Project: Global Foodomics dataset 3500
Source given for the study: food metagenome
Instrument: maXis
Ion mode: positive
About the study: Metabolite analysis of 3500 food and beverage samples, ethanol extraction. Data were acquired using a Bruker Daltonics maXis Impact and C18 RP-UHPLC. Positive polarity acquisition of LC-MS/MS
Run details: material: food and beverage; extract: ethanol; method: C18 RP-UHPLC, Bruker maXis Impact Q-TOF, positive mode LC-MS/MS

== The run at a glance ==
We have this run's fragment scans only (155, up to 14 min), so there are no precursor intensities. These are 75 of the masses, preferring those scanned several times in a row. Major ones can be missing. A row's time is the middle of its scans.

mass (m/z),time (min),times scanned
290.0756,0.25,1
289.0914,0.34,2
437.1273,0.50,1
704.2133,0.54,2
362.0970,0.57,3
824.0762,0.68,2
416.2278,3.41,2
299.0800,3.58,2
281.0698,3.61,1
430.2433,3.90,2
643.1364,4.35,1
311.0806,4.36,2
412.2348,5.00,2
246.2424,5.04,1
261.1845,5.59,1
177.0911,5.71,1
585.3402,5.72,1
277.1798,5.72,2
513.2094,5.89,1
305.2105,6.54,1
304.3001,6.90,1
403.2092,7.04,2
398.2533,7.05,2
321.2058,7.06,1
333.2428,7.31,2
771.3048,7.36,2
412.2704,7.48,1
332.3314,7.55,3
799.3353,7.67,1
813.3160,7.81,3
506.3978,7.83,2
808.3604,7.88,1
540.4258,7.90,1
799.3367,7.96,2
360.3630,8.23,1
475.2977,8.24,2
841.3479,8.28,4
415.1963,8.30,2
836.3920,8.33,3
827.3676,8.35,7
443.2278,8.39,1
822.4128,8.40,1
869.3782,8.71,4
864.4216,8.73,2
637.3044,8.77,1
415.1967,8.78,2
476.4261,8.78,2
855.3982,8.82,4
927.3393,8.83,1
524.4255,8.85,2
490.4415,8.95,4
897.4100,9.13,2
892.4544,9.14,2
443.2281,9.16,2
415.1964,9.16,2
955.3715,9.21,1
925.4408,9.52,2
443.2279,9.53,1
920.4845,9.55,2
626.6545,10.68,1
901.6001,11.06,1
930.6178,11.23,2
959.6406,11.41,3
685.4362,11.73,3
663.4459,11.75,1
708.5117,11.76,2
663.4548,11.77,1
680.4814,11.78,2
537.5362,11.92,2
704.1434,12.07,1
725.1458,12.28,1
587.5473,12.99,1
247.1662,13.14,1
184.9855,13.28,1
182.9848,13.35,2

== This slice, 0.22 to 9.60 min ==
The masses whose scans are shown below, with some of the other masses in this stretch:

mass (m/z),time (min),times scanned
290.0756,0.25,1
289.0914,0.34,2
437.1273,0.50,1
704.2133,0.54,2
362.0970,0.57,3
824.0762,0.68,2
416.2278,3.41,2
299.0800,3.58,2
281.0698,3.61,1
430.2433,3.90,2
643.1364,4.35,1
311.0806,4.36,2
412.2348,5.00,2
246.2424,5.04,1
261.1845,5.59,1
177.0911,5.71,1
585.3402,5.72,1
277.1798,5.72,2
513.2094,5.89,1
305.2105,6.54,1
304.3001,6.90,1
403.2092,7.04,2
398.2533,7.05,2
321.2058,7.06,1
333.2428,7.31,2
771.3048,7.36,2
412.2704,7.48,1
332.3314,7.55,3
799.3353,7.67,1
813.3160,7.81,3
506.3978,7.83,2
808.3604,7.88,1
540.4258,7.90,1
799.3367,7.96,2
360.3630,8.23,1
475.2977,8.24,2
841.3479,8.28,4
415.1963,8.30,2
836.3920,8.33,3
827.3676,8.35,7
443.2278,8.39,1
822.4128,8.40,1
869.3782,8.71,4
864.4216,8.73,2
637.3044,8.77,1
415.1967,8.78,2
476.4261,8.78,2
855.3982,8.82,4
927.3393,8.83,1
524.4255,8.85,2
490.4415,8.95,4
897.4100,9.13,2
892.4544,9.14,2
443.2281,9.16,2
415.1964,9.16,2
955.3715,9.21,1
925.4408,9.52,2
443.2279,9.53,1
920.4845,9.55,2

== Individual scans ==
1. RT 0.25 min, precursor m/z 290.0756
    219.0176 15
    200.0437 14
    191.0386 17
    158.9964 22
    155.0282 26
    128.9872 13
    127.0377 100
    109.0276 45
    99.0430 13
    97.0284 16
No annotation.

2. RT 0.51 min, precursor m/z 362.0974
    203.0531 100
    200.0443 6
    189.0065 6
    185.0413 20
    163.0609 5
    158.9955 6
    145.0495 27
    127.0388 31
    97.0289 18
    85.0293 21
Small ions: 97.0289 C5H5O2+, 85.0293 C4H5O2+.

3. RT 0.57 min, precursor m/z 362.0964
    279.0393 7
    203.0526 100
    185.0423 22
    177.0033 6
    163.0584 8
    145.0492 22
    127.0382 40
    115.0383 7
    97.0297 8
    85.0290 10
Small ions: 115.0383 C5H7O3+, 85.0290 C4H5O2+.

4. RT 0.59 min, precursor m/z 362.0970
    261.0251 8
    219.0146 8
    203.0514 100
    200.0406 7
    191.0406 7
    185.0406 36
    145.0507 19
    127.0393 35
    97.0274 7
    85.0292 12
Small ions: 127.0393 C6H7O3+, 85.0292 C4H5O2+.

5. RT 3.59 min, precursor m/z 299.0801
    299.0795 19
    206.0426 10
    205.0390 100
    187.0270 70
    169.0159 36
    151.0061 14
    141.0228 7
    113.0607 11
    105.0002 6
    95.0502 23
Probably not a sample metabolite as such: calcium adduct ion, CaC12H19O6+.

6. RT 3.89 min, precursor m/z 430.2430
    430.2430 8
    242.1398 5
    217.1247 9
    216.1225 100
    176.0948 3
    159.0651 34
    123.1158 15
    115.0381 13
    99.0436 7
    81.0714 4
[M+H]+ of C21H35NO8, probably COC(=O)CCC(=O)OCCN1C(C)(C)CC(OC(=O)CCC(=O)OC)CC1(C)C. Likely class: Carboxylic acids and derivatives.
Ranked candidates for C21H35NO8 [M+H]+: COC(=O)CCC(=O)OCCN1C(C)(C)CC(OC(=O)CCC(=O)OC)CC1(C)C, p=0.78; other, p=0.22
Fragment ions: m/z 430.2430 C21H36NO8+ (precursor); m/z 242.1398 C12H20NO4+; m/z 216.1225 C10H18NO4+; m/z 159.0651 C7H11O4+ (*CCOC(=O)CCC(=O)OC); m/z 123.1158 C9H15+; m/z 115.0381 C5H7O3+ (*C(=O)CCC(=O)OC); m/z 99.0436 C5H7O2+

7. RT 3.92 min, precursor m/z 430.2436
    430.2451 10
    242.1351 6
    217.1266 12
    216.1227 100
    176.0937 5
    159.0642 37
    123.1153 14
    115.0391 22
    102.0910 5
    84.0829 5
[M+H]+ of C21H35NO8, probably COC(=O)CCC(=O)OCCN1C(C)(C)CC(OC(=O)CCC(=O)OC)CC1(C)C.
Ranked candidates for C21H35NO8 [M+H]+: COC(=O)CCC(=O)OCCN1C(C)(C)CC(OC(=O)CCC(=O)OC)CC1(C)C, p=0.78; other, p=0.22
Fragment ions: m/z 430.2451 C21H36NO8+ (precursor); m/z 216.1227 C10H18NO4+; m/z 159.0642 C7H11O4+ (*CCOC(=O)CCC(=O)OC); m/z 115.0391 C5H7O3+ (*C(=O)CCC(=O)OC); m/z 102.0910 C5H12NO+

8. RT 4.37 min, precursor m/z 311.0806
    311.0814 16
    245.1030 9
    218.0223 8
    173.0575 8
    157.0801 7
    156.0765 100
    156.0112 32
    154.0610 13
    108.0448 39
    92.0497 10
[M+H]+ of C12H14N4O4S, probably Sulfadimethoxine, COc1cc(NS(=O)(=O)c2ccc(N)cc2)nc(OC)n1. Likely class: Benzene and substituted derivatives.
Ranked candidates for C12H14N4O4S [M+H]+: Sulfadimethoxine, COc1cc(NS(=O)(=O)c2ccc(N)cc2)nc(OC)n1, p=0.79; sulphamoprine, COc1cc(OC)nc(NS(=O)(=O)c2ccc(N)cc2)n1, p=0.09; Sulfadoxine, COc1ncnc(NS(=O)(=O)c2ccc(N)cc2)c1OC, p=0.05; other, p=0.07
Fragment ions: m/z 311.0814 C12H15N4O4S+ (precursor); m/z 245.1030 C12H13N4O2+ (loss of H2O2S); m/z 218.0223 C6H8N3O4S+ (*S(=O)(=O)Nc1cc(OC)nc(OC)n1); m/z 156.0765 C6H10N3O2+ (*Nc1cc(OC)nc(OC)n1); m/z 156.0112 C6H6NO2S+ (*S(=O)(=O)c1ccc(N)cc1); m/z 154.0610 C6H8N3O2+ (*Nc1cc(OC)nc(OC)n1); m/z 108.0448 C6H6NO+; m/z 92.0497 C6H6N+ (*c1ccc(N)cc1)

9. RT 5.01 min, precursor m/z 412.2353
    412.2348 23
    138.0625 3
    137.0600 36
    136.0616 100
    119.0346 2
Tentatively CCCCCC(CC(=O)CCc1ccc(O)c(OC)c1)n1cnc2c(N)ncnc21 (C22H29N5O3, [M+H]+). Likely class: Imidazopyrimidines.
Ranked candidates for C22H29N5O3 [M+H]+: CCCCCC(CC(=O)CCc1ccc(O)c(OC)c1)n1cnc2c(N)ncnc21, p=0.65; other, p=0.35
Fragment ions: m/z 412.2348 C22H30N5O3+ (precursor); m/z 137.0600 C8H9O2+; m/z 136.0616 C5H6N5+

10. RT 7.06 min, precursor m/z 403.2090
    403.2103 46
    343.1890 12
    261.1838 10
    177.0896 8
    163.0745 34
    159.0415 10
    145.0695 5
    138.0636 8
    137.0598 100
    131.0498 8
Likely Diacetoxy-6-gingerdiol, CCCCCC(CC(CCc1ccc(O)c(OC)c1)OC(C)=O)OC(C)=O or a close isomer (C21H32O6, [M+Na]+). Likely class: Fatty Acyls.
Fragment ions: m/z 403.2103 C21H32NaO6+ (precursor); m/z 343.1890 C19H28NaO4+ (loss of C2H4O2); m/z 163.0745 C10H11O2+; m/z 159.0415 C8H8NaO2+; m/z 137.0598 C8H9O2+; m/z 131.0498 C9H7O+

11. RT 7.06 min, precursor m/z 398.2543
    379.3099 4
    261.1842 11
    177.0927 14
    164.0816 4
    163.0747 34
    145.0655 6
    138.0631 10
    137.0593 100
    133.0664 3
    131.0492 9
Comes out with scan 10, and together they fit one molecule, C21H32O6, as [M+Na]+ there and [M+NH4]+ here. Tentatively Diacetoxy-6-gingerdiol, CCCCCC(CC(CCc1ccc(O)c(OC)c1)OC(C)=O)OC(C)=O or a related isomer (C21H32O6, [M+NH4]+).
Fragment ions: m/z 261.1842 C17H25O2+; m/z 163.0747 C10H11O2+; m/z 145.0655 C10H9O+; m/z 137.0593 C8H9O2+; m/z 131.0492 C9H7O+

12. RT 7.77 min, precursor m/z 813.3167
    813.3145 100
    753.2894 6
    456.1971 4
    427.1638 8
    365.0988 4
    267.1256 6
C36H54NaO19+; most likely C36H54O19 as [M+Na]+. No structure assigned. Likely class: Organooxygen compounds. A better scan would help confirm this.
Fragment ions: m/z 813.3145 C36H54NaO19+ (precursor); m/z 753.2894 C34H50NaO17+ (loss of C2H4O2); m/z 365.0988 C19H18NaO6+

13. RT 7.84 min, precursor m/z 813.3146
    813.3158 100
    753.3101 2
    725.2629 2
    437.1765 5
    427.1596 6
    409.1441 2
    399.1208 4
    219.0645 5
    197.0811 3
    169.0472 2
C36H54NaO19+; most likely C36H54O19 as [M+Na]+. No structure assigned. Likely class: Organooxygen compounds.
Fragment ions: m/z 813.3158 C36H54NaO19+ (precursor); m/z 409.1441 C27H21O4+; m/z 219.0645 C12H11O4+; m/z 197.0811 C10H13O4+; m/z 169.0472 C6H10NaO4+

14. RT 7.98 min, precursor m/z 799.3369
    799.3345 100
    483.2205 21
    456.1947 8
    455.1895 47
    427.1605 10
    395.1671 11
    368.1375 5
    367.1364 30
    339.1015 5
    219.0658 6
C36H56NaO18+; most likely C36H56O18 as [M+Na]+. No structure assigned. Likely class: Organooxygen compounds.
Fragment ions: m/z 799.3345 C36H56NaO18+ (precursor); m/z 427.1605 C20H27O10+; m/z 395.1671 C18H28NaO8+; m/z 339.1015 C23H15O3+; m/z 219.0658 C12H11O4+

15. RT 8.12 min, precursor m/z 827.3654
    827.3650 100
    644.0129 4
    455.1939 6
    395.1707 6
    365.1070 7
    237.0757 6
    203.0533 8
Tentative composition C38H60NaO18+.
Fragment ions: m/z 827.3650 C38H60NaO18+ (precursor); m/z 395.1707 C20H27O8+; m/z 237.0757 C12H13O5+; m/z 203.0533 C6H12NaO6+

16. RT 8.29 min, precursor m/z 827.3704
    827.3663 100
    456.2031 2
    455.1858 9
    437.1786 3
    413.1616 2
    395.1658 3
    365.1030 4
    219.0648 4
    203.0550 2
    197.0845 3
C38H60NaO18+; most likely C38H60O18 as [M+Na]+. No structure assigned. Likely class: Organooxygen compounds. A better scan would help confirm this.
Ranked candidates for C38H60O18 [M+Na]+: CCCC(=O)OCC1OC(COC(=O)CCC)(OC2OC(CO)C(OC(=O)CCC)C(OC(=O)CCC)C2OC(=O)CCC)C(OC(C)=O)C1OC(=O)CCC, p=0.10; other, p=0.90
Fragment ions: m/z 827.3663 C38H60NaO18+ (precursor); m/z 455.1858 C20H32NaO10+; m/z 219.0648 C12H11O4+; m/z 203.0550 C8H11O6+

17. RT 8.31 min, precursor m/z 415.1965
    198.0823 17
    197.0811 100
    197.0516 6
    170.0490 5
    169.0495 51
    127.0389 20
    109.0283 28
Tentative composition C20H31O9+.
Fragment ions: m/z 197.0811 C10H13O4+; m/z 169.0495 C8H9O4+; m/z 127.0389 C6H7O3+; m/z 109.0283 C6H5O2+

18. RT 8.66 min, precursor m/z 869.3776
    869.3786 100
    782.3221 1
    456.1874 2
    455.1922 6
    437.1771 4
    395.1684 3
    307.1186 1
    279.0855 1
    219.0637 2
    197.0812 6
C40H62NaO19+; most likely C40H62O19 as [M+Na]+. No structure assigned.
Ranked candidates for C40H62O19 [M+Na]+: Sucrose acetate isobutyrate, CC(=O)OCC1OC(OC2(COC(C)=O)OC(COC(=O)C(C)C)C(OC(=O)C(C)C)C2OC(=O)C(C)C)C(OC(=O)C(C)C)C(OC(=O)C(C)C)C1OC(=O)C(C)C, p=0.24; CC(=O)OCC1OC(OC2(COC(=O)C(C)C)OC(COC(C)=O)C(OC(=O)C(C)C)C2OC(=O)C(C)C)C(OC(=O)C(C)C)C(OC(=O)C(C)C)C1OC(=O)C(C)C, p=0.20; CC(=O)OCC1(OC2OC(COC(=O)C(C)C)C(OC(=O)C(C)C)C(OC(=O)C(C)C)C2OC(C)=O)OC(COC(=O)C(C)C)C(OC(=O)C(C)C)C1OC(=O)C(C)C, p=0.08; CCCC(=O)OCC1(OC2OC(COC(C)=O)C(OC(=O)CCC)C(OC(=O)CCC)C2OC(=O)CCC)OC(COC(C)=O)C(OC(=O)CCC)C1OC(=O)CCC, p=0.03; other, p=0.45
Fragment ions: m/z 869.3786 C40H62NaO19+ (precursor); m/z 455.1922 C22H31O10+; m/z 307.1186 C16H19O6+; m/z 219.0637 C10H12NaO4+; m/z 197.0812 C10H13O4+

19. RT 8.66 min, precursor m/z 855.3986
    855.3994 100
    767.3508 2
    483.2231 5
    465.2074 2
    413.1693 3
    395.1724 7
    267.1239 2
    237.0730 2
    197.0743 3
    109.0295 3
Tentative composition C40H64NaO18+. A better scan would help confirm this.

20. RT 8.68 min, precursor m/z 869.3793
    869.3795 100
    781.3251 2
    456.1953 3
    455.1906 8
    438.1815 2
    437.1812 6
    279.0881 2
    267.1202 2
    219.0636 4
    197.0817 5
C40H62NaO19+; most likely C40H62O19 as [M+Na]+. No structure assigned.
Ranked candidates for C40H62O19 [M+Na]+: Sucrose acetate isobutyrate, CC(=O)OCC1OC(OC2(COC(C)=O)OC(COC(=O)C(C)C)C(OC(=O)C(C)C)C2OC(=O)C(C)C)C(OC(=O)C(C)C)C(OC(=O)C(C)C)C1OC(=O)C(C)C, p=0.24; CC(=O)OCC1OC(OC2(COC(=O)C(C)C)OC(COC(C)=O)C(OC(=O)C(C)C)C2OC(=O)C(C)C)C(OC(=O)C(C)C)C(OC(=O)C(C)C)C1OC(=O)C(C)C, p=0.20; CC(=O)OCC1(OC2OC(COC(=O)C(C)C)C(OC(=O)C(C)C)C(OC(=O)C(C)C)C2OC(C)=O)OC(COC(=O)C(C)C)C(OC(=O)C(C)C)C1OC(=O)C(C)C, p=0.08; CCCC(=O)OCC1(OC2OC(COC(C)=O)C(OC(=O)CCC)C(OC(=O)CCC)C2OC(=O)CCC)OC(COC(C)=O)C(OC(=O)CCC)C1OC(=O)CCC, p=0.03; other, p=0.45
Fragment ions: m/z 869.3795 C40H62NaO19+ (precursor); m/z 437.1812 C22H29O9+; m/z 267.1202 C12H20NaO5+; m/z 219.0636 C10H12NaO4+; m/z 197.0817 C10H13O4+

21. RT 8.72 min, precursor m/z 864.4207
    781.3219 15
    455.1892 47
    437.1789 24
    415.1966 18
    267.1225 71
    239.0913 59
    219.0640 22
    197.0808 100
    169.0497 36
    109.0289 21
Appears at about the same time as scan 18, and the two masses fit one molecule, C40H62O19, as [M+Na]+ there and [M+NH4]+ here. The ion is then C40H66NO19+.
Ranked candidates for C40H62O19 [M+NH4]+: Sucrose acetate isobutyrate, CC(=O)OCC1OC(OC2(COC(C)=O)OC(COC(=O)C(C)C)C(OC(=O)C(C)C)C2OC(=O)C(C)C)C(OC(=O)C(C)C)C(OC(=O)C(C)C)C1OC(=O)C(C)C, p=0.19; CC(=O)OCC1OC(OC2(COC(=O)C(C)C)OC(COC(C)=O)C(OC(=O)C(C)C)C2OC(=O)C(C)C)C(OC(=O)C(C)C)C(OC(=O)C(C)C)C1OC(=O)C(C)C, p=0.11; CC(=O)OCC1(OC2OC(COC(=O)C(C)C)C(OC(=O)C(C)C)C(OC(=O)C(C)C)C2OC(=O)C(C)C)OC(COC(=O)C(C)C)C(OC(=O)C(C)C)C1OC(C)=O, p=0.06; CC(=O)OCC1(OC2OC(COC(=O)C(C)C)C(OC(=O)C(C)C)C(OC(=O)C(C)C)C2OC(C)=O)OC(COC(=O)C(C)C)C(OC(=O)C(C)C)C1OC(=O)C(C)C, p=0.06; other, p=0.58
Fragment ions: m/z 455.1892 C22H31O10+; m/z 437.1789 C22H29O9+; m/z 415.1966 C20H31O9+; m/z 267.1225 C14H19O5+; m/z 239.0913 C12H15O5+; m/z 219.0640 C12H11O4+; m/z 197.0808 C10H13O4+; m/z 169.0497 C8H9O4+; m/z 109.0289 C6H5O2+

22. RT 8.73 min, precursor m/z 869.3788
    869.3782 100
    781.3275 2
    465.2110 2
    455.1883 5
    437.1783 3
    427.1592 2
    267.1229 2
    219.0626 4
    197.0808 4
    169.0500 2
C40H62NaO19+; most likely C40H62O19 as [M+Na]+. No structure assigned.
Ranked candidates for C40H62O19 [M+Na]+: Sucrose acetate isobutyrate, CC(=O)OCC1OC(OC2(COC(C)=O)OC(COC(=O)C(C)C)C(OC(=O)C(C)C)C2OC(=O)C(C)C)C(OC(=O)C(C)C)C(OC(=O)C(C)C)C1OC(=O)C(C)C, p=0.24; CC(=O)OCC1OC(OC2(COC(=O)C(C)C)OC(COC(C)=O)C(OC(=O)C(C)C)C2OC(=O)C(C)C)C(OC(=O)C(C)C)C(OC(=O)C(C)C)C1OC(=O)C(C)C, p=0.20; CC(=O)OCC1(OC2OC(COC(=O)C(C)C)C(OC(=O)C(C)C)C(OC(=O)C(C)C)C2OC(C)=O)OC(COC(=O)C(C)C)C(OC(=O)C(C)C)C1OC(=O)C(C)C, p=0.08; CCCC(=O)OCC1(OC2OC(COC(C)=O)C(OC(=O)CCC)C(OC(=O)CCC)C2OC(=O)CCC)OC(COC(C)=O)C(OC(=O)CCC)C1OC(=O)CCC, p=0.03; other, p=0.45
Fragment ions: m/z 869.3782 C40H62NaO19+ (precursor); m/z 267.1229 C14H19O5+; m/z 219.0626 C10H12NaO4+; m/z 197.0808 C10H13O4+; m/z 169.0500 C8H9O4+

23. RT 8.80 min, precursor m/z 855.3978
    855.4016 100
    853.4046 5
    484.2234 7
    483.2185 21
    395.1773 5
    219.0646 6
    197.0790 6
C40H64NaO18+; most likely C40H64O18 as [M+Na]+. No structure assigned.
Ranked candidates for C40H64O18 [M+Na]+: CC(C)C(=O)OCC1OC(COC(=O)C(C)C)(OC2OC(CO)C(OC(=O)C(C)C)C(OC(=O)C(C)C)C2OC(=O)C(C)C)C(OC(=O)C(C)C)C1OC(=O)C(C)C, p=0.22; CC(C)C(=O)OCC1OC(OC2(COC(=O)C(C)C)OC(COC(=O)C(C)C)C(OC(=O)C(C)C)C2OC(=O)C(C)C)C(OC(=O)C(C)C)C(O)C1OC(=O)C(C)C, p=0.15; CC(C)C(=O)OCC1OC(OC2(COC(=O)C(C)C)OC(CO)C(OC(=O)C(C)C)C2OC(=O)C(C)C)C(OC(=O)C(C)C)C(OC(=O)C(C)C)C1OC(=O)C(C)C (in silico), p=0.05; other, p=0.58
Fragment ions: m/z 855.4016 C40H64NaO18+ (precursor); m/z 483.2185 C22H36NaO10+; m/z 219.0646 C12H11O4+; m/z 197.0790 C8H14NaO4+

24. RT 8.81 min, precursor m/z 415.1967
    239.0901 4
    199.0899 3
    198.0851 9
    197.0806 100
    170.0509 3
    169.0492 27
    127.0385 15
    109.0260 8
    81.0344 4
Tentative composition C20H31O9+.
Fragment ions: m/z 197.0806 C10H13O4+; m/z 169.0492 C8H9O4+; m/z 127.0385 C6H7O3+; m/z 81.0344 C5H5O+

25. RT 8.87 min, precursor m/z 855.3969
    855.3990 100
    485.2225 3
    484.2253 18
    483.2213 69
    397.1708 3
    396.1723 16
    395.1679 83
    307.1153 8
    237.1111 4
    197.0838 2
C40H64NaO18+; most likely C40H64O18 as [M+Na]+. No structure assigned. Likely class: Organooxygen compounds.
Ranked candidates for C40H64O18 [M+Na]+: CC(C)C(=O)OCC1OC(COC(=O)C(C)C)(OC2OC(CO)C(OC(=O)C(C)C)C(OC(=O)C(C)C)C2OC(=O)C(C)C)C(OC(=O)C(C)C)C1OC(=O)C(C)C, p=0.22; CC(C)C(=O)OCC1OC(OC2(COC(=O)C(C)C)OC(COC(=O)C(C)C)C(OC(=O)C(C)C)C2OC(=O)C(C)C)C(OC(=O)C(C)C)C(O)C1OC(=O)C(C)C, p=0.15; CC(C)C(=O)OCC1OC(OC2(COC(=O)C(C)C)OC(CO)C(OC(=O)C(C)C)C2OC(=O)C(C)C)C(OC(=O)C(C)C)C(OC(=O)C(C)C)C1OC(=O)C(C)C (in silico), p=0.05; other, p=0.58
Fragment ions: m/z 855.3990 C40H64NaO18+ (precursor); m/z 307.1153 C14H20NaO6+; m/z 237.1111 C13H17O4+

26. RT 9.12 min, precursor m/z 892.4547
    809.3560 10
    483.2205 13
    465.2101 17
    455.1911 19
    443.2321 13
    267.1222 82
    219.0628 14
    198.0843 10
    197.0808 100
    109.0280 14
C42H70NO19+; most likely C42H66O19 as [M+NH4]+. No structure assigned. Likely class: Organooxygen compounds.
Ranked candidates for C42H66O19 [M+NH4]+: CC(=O)OC1C(OC(=O)C(C)C)C(COC(=O)C(C)C)OC1(COC(=O)C(C)C)OC1OC(COC(=O)C(C)C)C(OC(=O)C(C)C)C(OC(=O)C(C)C)C1OC(=O)C(C)C, p=0.17; CC(=O)OCC1OC(OC2OC(COC(=O)C(C)C)C(OC(=O)C(C)C)C(OC(=O)C(C)C)C2OC(=O)C(C)C)C(OC(=O)C(C)C)C(OC(=O)C(C)C)C1OC(=O)C(C)C, p=0.07; CC(=O)OC1C(COC(=O)C(C)C)OC(OC2OC(COC(=O)C(C)C)C(OC(=O)C(C)C)C(OC(=O)C(C)C)C2OC(=O)C(C)C)C(OC(=O)C(C)C)C1OC(=O)C(C)C, p=0.03; other, p=0.73
Fragment ions: m/z 483.2205 C24H35O10+; m/z 465.2101 C24H33O9+; m/z 455.1911 C22H31O10+; m/z 443.2321 C25H33NO6+•; m/z 267.1222 C14H19O5+; m/z 197.0808 C10H13O4+; m/z 109.0280 C6H5O2+

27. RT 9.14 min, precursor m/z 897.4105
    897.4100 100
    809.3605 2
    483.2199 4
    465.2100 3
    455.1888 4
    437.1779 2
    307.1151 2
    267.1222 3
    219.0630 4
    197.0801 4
Elutes with scan 26, and together they fit one molecule, C42H66O19, as [M+NH4]+ there and [M+Na]+ here. That would make the ion C42H66NaO19+.
Ranked candidates for C42H66O19 [M+Na]+: CC(=O)OC1C(OC(=O)C(C)C)C(COC(=O)C(C)C)OC1(COC(=O)C(C)C)OC1OC(COC(=O)C(C)C)C(OC(=O)C(C)C)C(OC(=O)C(C)C)C1OC(=O)C(C)C, p=0.10; CC(=O)OCC1OC(OC2OC(COC(=O)C(C)C)C(OC(=O)C(C)C)C(OC(=O)C(C)C)C2OC(=O)C(C)C)C(OC(=O)C(C)C)C(OC(=O)C(C)C)C1OC(=O)C(C)C, p=0.09; CC(=O)OC1C(COC(=O)C(C)C)OC(OC2OC(COC(=O)C(C)C)C(OC(=O)C(C)C)C(OC(=O)C(C)C)C2OC(=O)C(C)C)C(OC(=O)C(C)C)C1OC(=O)C(C)C, p=0.08; other, p=0.73
Fragment ions: m/z 897.4100 C42H66NaO19+ (precursor); m/z 307.1151 C14H20NaO6+; m/z 267.1222 C14H19O5+; m/z 219.0630 C10H12NaO4+; m/z 197.0801 C10H13O4+

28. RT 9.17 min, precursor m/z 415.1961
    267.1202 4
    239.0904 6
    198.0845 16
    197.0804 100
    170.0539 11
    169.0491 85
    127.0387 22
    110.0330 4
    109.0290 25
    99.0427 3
Tentative composition C20H31O9+.
Fragment ions: m/z 239.0904 C12H15O5+; m/z 197.0804 C10H13O4+; m/z 169.0491 C8H9O4+; m/z 127.0387 C6H7O3+; m/z 109.0290 C6H5O2+

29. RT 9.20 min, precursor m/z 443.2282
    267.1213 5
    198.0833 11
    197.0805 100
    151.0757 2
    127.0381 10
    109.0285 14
Tentative composition C20H36NaO9+. A better scan would help confirm this.
Fragment ions: m/z 267.1213 C12H20NaO5+; m/z 197.0805 C10H13O4+; m/z 127.0381 C6H7O3+; m/z 109.0285 C6H5O2+

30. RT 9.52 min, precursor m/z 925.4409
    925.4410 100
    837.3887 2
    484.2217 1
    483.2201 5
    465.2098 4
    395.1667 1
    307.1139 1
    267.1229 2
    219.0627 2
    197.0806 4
C44H70NaO19+; most likely C44H70O19 as [M+Na]+. No structure assigned.
Ranked candidates for C44H70O19 [M+Na]+: CC(C)C(=O)OCC1OC(OC2(COC(=O)C(C)C)OC(COC(=O)C(C)C)C(OC(=O)C(C)C)C2OC(=O)C(C)C)C(OC(=O)C(C)C)C(OC(=O)C(C)C)C1OC(=O)C(C)C, p=0.24; CCCC(=O)OCC1OC(OC2C(COC(=O)CCC)OC(COC(=O)CCC)(OC(=O)CCC)C2OC(=O)CCC)C(OC(=O)CCC)C(OC(=O)CCC)C1OC(=O)CCC, p=0.11; CC(C)C(=O)OCC1OC(OC2C(COC(=O)C(C)C)OC(OC(=O)C(C)C)C(OC(=O)C(C)C)C2OC(=O)C(C)C)C(OC(=O)C(C)C)C(OC(=O)C(C)C)C1OC(=O)C(C)C, p=0.08; CC(C)C(=O)OCC1OC(OC2OC(COC(=O)C(C)C)C(OC(=O)C(C)C)C(OC(=O)C(C)C)C2OC(=O)C(C)C)C(OC(=O)C(C)C)C(OC(=O)C(C)C)C1OC(=O)C(C)C, p=0.07; CCCC(=O)OCC1OC(OC2(COC(=O)CCC)OC(COC(=O)CCC)C(OC(=O)CCC)C2OC(=O)CCC)C(OC(=O)CCC)C(OC(=O)CCC)C1OC(=O)CCC, p=0.07; other, p=0.43
Fragment ions: m/z 925.4410 C44H70NaO19+ (precursor); m/z 395.1667 C18H28NaO8+; m/z 307.1139 C14H20NaO6+; m/z 267.1229 C14H19O5+; m/z 219.0627 C10H12NaO4+; m/z 197.0806 C10H13O4+

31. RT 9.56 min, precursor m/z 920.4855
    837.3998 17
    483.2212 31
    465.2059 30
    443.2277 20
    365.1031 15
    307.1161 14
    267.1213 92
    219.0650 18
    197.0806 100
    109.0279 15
Comes out with scan 30, and the two masses fit one molecule, C44H70O19, as [M+Na]+ there and [M+NH4]+ here. The ion is then C44H74NO19+.
Ranked candidates for C44H70O19 [M+NH4]+: CC(C)C(=O)OCC1OC(OC2(COC(=O)C(C)C)OC(COC(=O)C(C)C)C(OC(=O)C(C)C)C2OC(=O)C(C)C)C(OC(=O)C(C)C)C(OC(=O)C(C)C)C1OC(=O)C(C)C, p=0.15; CC(C)C(=O)OCC1OC(OC2C(COC(=O)C(C)C)OC(OC(=O)C(C)C)C(OC(=O)C(C)C)C2OC(=O)C(C)C)C(OC(=O)C(C)C)C(OC(=O)C(C)C)C1OC(=O)C(C)C, p=0.08; CCCC(=O)OCC1OC(OC2C(COC(=O)CCC)OC(COC(=O)CCC)(OC(=O)CCC)C2OC(=O)CCC)C(OC(=O)CCC)C(OC(=O)CCC)C1OC(=O)CCC, p=0.08; CC(C)C(=O)OCC1OC(OC2OC(COC(=O)C(C)C)C(OC(=O)C(C)C)C(OC(=O)C(C)C)C2OC(=O)C(C)C)C(OC(=O)C(C)C)C(OC(=O)C(C)C)C1OC(=O)C(C)C, p=0.07; CCCC(=O)OCC1OC(OC2(COC(=O)CCC)OC(COC(=O)CCC)C(OC(=O)CCC)C2OC(=O)CCC)C(OC(=O)CCC)C(OC(=O)CCC)C1OC(=O)CCC, p=0.06; other, p=0.56
Fragment ions: m/z 837.3998 C38H63NO19+•; m/z 483.2212 C24H35O10+; m/z 465.2059 C31H29O4+; m/z 443.2277 C22H35O9+; m/z 365.1031 C21H17O6+; m/z 307.1161 C16H19O6+; m/z 267.1213 C14H19O5+; m/z 219.0650 C12H11O4+; m/z 197.0806 C10H13O4+; m/z 109.0279 C6H5O2+

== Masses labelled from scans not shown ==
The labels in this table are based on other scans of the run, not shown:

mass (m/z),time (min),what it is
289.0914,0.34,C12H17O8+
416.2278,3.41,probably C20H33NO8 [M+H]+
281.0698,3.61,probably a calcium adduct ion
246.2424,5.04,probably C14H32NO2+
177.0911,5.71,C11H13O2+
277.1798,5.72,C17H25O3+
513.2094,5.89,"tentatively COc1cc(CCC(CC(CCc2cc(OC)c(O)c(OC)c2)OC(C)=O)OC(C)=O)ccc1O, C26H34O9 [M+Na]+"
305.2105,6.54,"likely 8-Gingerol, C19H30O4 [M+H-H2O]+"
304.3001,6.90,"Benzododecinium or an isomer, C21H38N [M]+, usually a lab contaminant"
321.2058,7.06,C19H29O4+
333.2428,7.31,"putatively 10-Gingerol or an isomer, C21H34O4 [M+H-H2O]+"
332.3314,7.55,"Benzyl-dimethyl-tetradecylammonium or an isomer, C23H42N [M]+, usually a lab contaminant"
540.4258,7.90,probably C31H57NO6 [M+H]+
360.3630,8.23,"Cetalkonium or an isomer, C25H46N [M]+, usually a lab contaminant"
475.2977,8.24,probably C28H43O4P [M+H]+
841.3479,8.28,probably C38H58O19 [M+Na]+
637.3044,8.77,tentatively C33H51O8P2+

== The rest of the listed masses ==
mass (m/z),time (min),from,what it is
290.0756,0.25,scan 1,unknown
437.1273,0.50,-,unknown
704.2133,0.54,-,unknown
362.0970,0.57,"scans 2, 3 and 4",unknown
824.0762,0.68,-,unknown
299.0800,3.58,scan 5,probably a calcium adduct ion
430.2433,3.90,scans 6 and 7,"likely COC(=O)CCC(=O)OCCN1C(C)(C)CC(OC(=O)CCC(=O)OC)CC1(C)C, C21H35NO8 [M+H]+, usually a lab contaminant"
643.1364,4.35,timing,"probably [2M+Na]+ of the molecule that gives 311.0806 (likely Sulfadimethoxine), often an added standard"
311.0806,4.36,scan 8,"likely Sulfadimethoxine, C12H14N4O4S [M+H]+, often an added standard"
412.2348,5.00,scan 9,"tentatively CCCCCC(CC(=O)CCc1ccc(O)c(OC)c1)n1cnc2c(N)ncnc21, C22H29N5O3 [M+H]+"
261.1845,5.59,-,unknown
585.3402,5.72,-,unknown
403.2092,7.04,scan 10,"likely Diacetoxy-6-gingerdiol or an isomer, C21H32O6 [M+Na]+"
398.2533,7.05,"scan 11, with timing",probably [M+NH4]+ of the molecule that gives 403.2092 (likely Diacetoxy-6-gingerdiol or an isomer)
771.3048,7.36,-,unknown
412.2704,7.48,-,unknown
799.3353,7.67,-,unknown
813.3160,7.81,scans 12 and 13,probably C36H54O19 [M+Na]+
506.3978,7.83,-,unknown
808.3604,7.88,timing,probably [M+NH4]+ of the molecule that gives 813.3160 (C36H54O19)
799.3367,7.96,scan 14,probably C36H56O18 [M+Na]+
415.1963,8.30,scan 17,tentatively C20H31O9+
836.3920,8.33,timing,probably [M+NH4]+ of the molecule that gives 841.3479 (C38H58O19)
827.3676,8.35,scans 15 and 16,probably C38H60O18 [M+Na]+
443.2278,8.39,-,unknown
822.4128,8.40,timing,probably [M+NH4]+ of the molecule that gives 827.3676 (C38H60O18)
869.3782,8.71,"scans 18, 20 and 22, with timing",probably [M+Na]+ of the molecule that gives 864.4216 (C40H62O19)
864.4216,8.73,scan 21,probably C40H62O19 [M+NH4]+
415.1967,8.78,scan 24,tentatively C20H31O9+
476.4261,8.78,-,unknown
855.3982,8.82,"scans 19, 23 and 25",probably C40H64O18 [M+Na]+
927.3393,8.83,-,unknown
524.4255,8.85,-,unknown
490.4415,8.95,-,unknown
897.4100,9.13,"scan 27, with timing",probably [M+Na]+ of the molecule that gives 892.4544 (C42H66O19)
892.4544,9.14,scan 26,probably C42H66O19 [M+NH4]+
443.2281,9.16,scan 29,tentatively C20H36NaO9+
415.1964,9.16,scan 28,tentatively C20H31O9+
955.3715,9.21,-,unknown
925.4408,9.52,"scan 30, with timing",probably [M+Na]+ of the molecule that gives 920.4845 (C44H70O19)
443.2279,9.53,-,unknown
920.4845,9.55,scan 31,probably C44H70O19 [M+NH4]+

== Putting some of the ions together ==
- At 4.36 min, 2 masses probably come from one molecule, likely Sulfadimethoxine (C12H14N4O4S), often an added standard: 311.0806 [M+H]+ and 643.1364 [2M+Na]+.
- At 7.04 min, 2 masses probably come from one molecule, likely Diacetoxy-6-gingerdiol or an isomer (C21H32O6): 403.2092 [M+Na]+ and 398.2533 [M+NH4]+.
- At 7.81 min, 2 masses probably come from one molecule, C36H54O19: 813.3160 [M+Na]+ and 808.3604 [M+NH4]+.
- At 8.28 min, 2 masses probably come from one molecule, C38H58O19: 841.3479 [M+Na]+ and 836.3920 [M+NH4]+.
- At 8.35 min, 2 masses probably come from one molecule, C38H60O18: 827.3676 [M+Na]+ and 822.4128 [M+NH4]+.
- At 8.73 min, 2 masses probably come from one molecule, C40H62O19: 864.4216 [M+NH4]+ and 869.3782 [M+Na]+.
- At 9.14 min, 2 masses probably come from one molecule, C42H66O19: 892.4544 [M+NH4]+ and 897.4100 [M+Na]+.
- At 9.55 min, 2 masses probably come from one molecule, C44H70O19: 920.4845 [M+NH4]+ and 925.4408 [M+Na]+.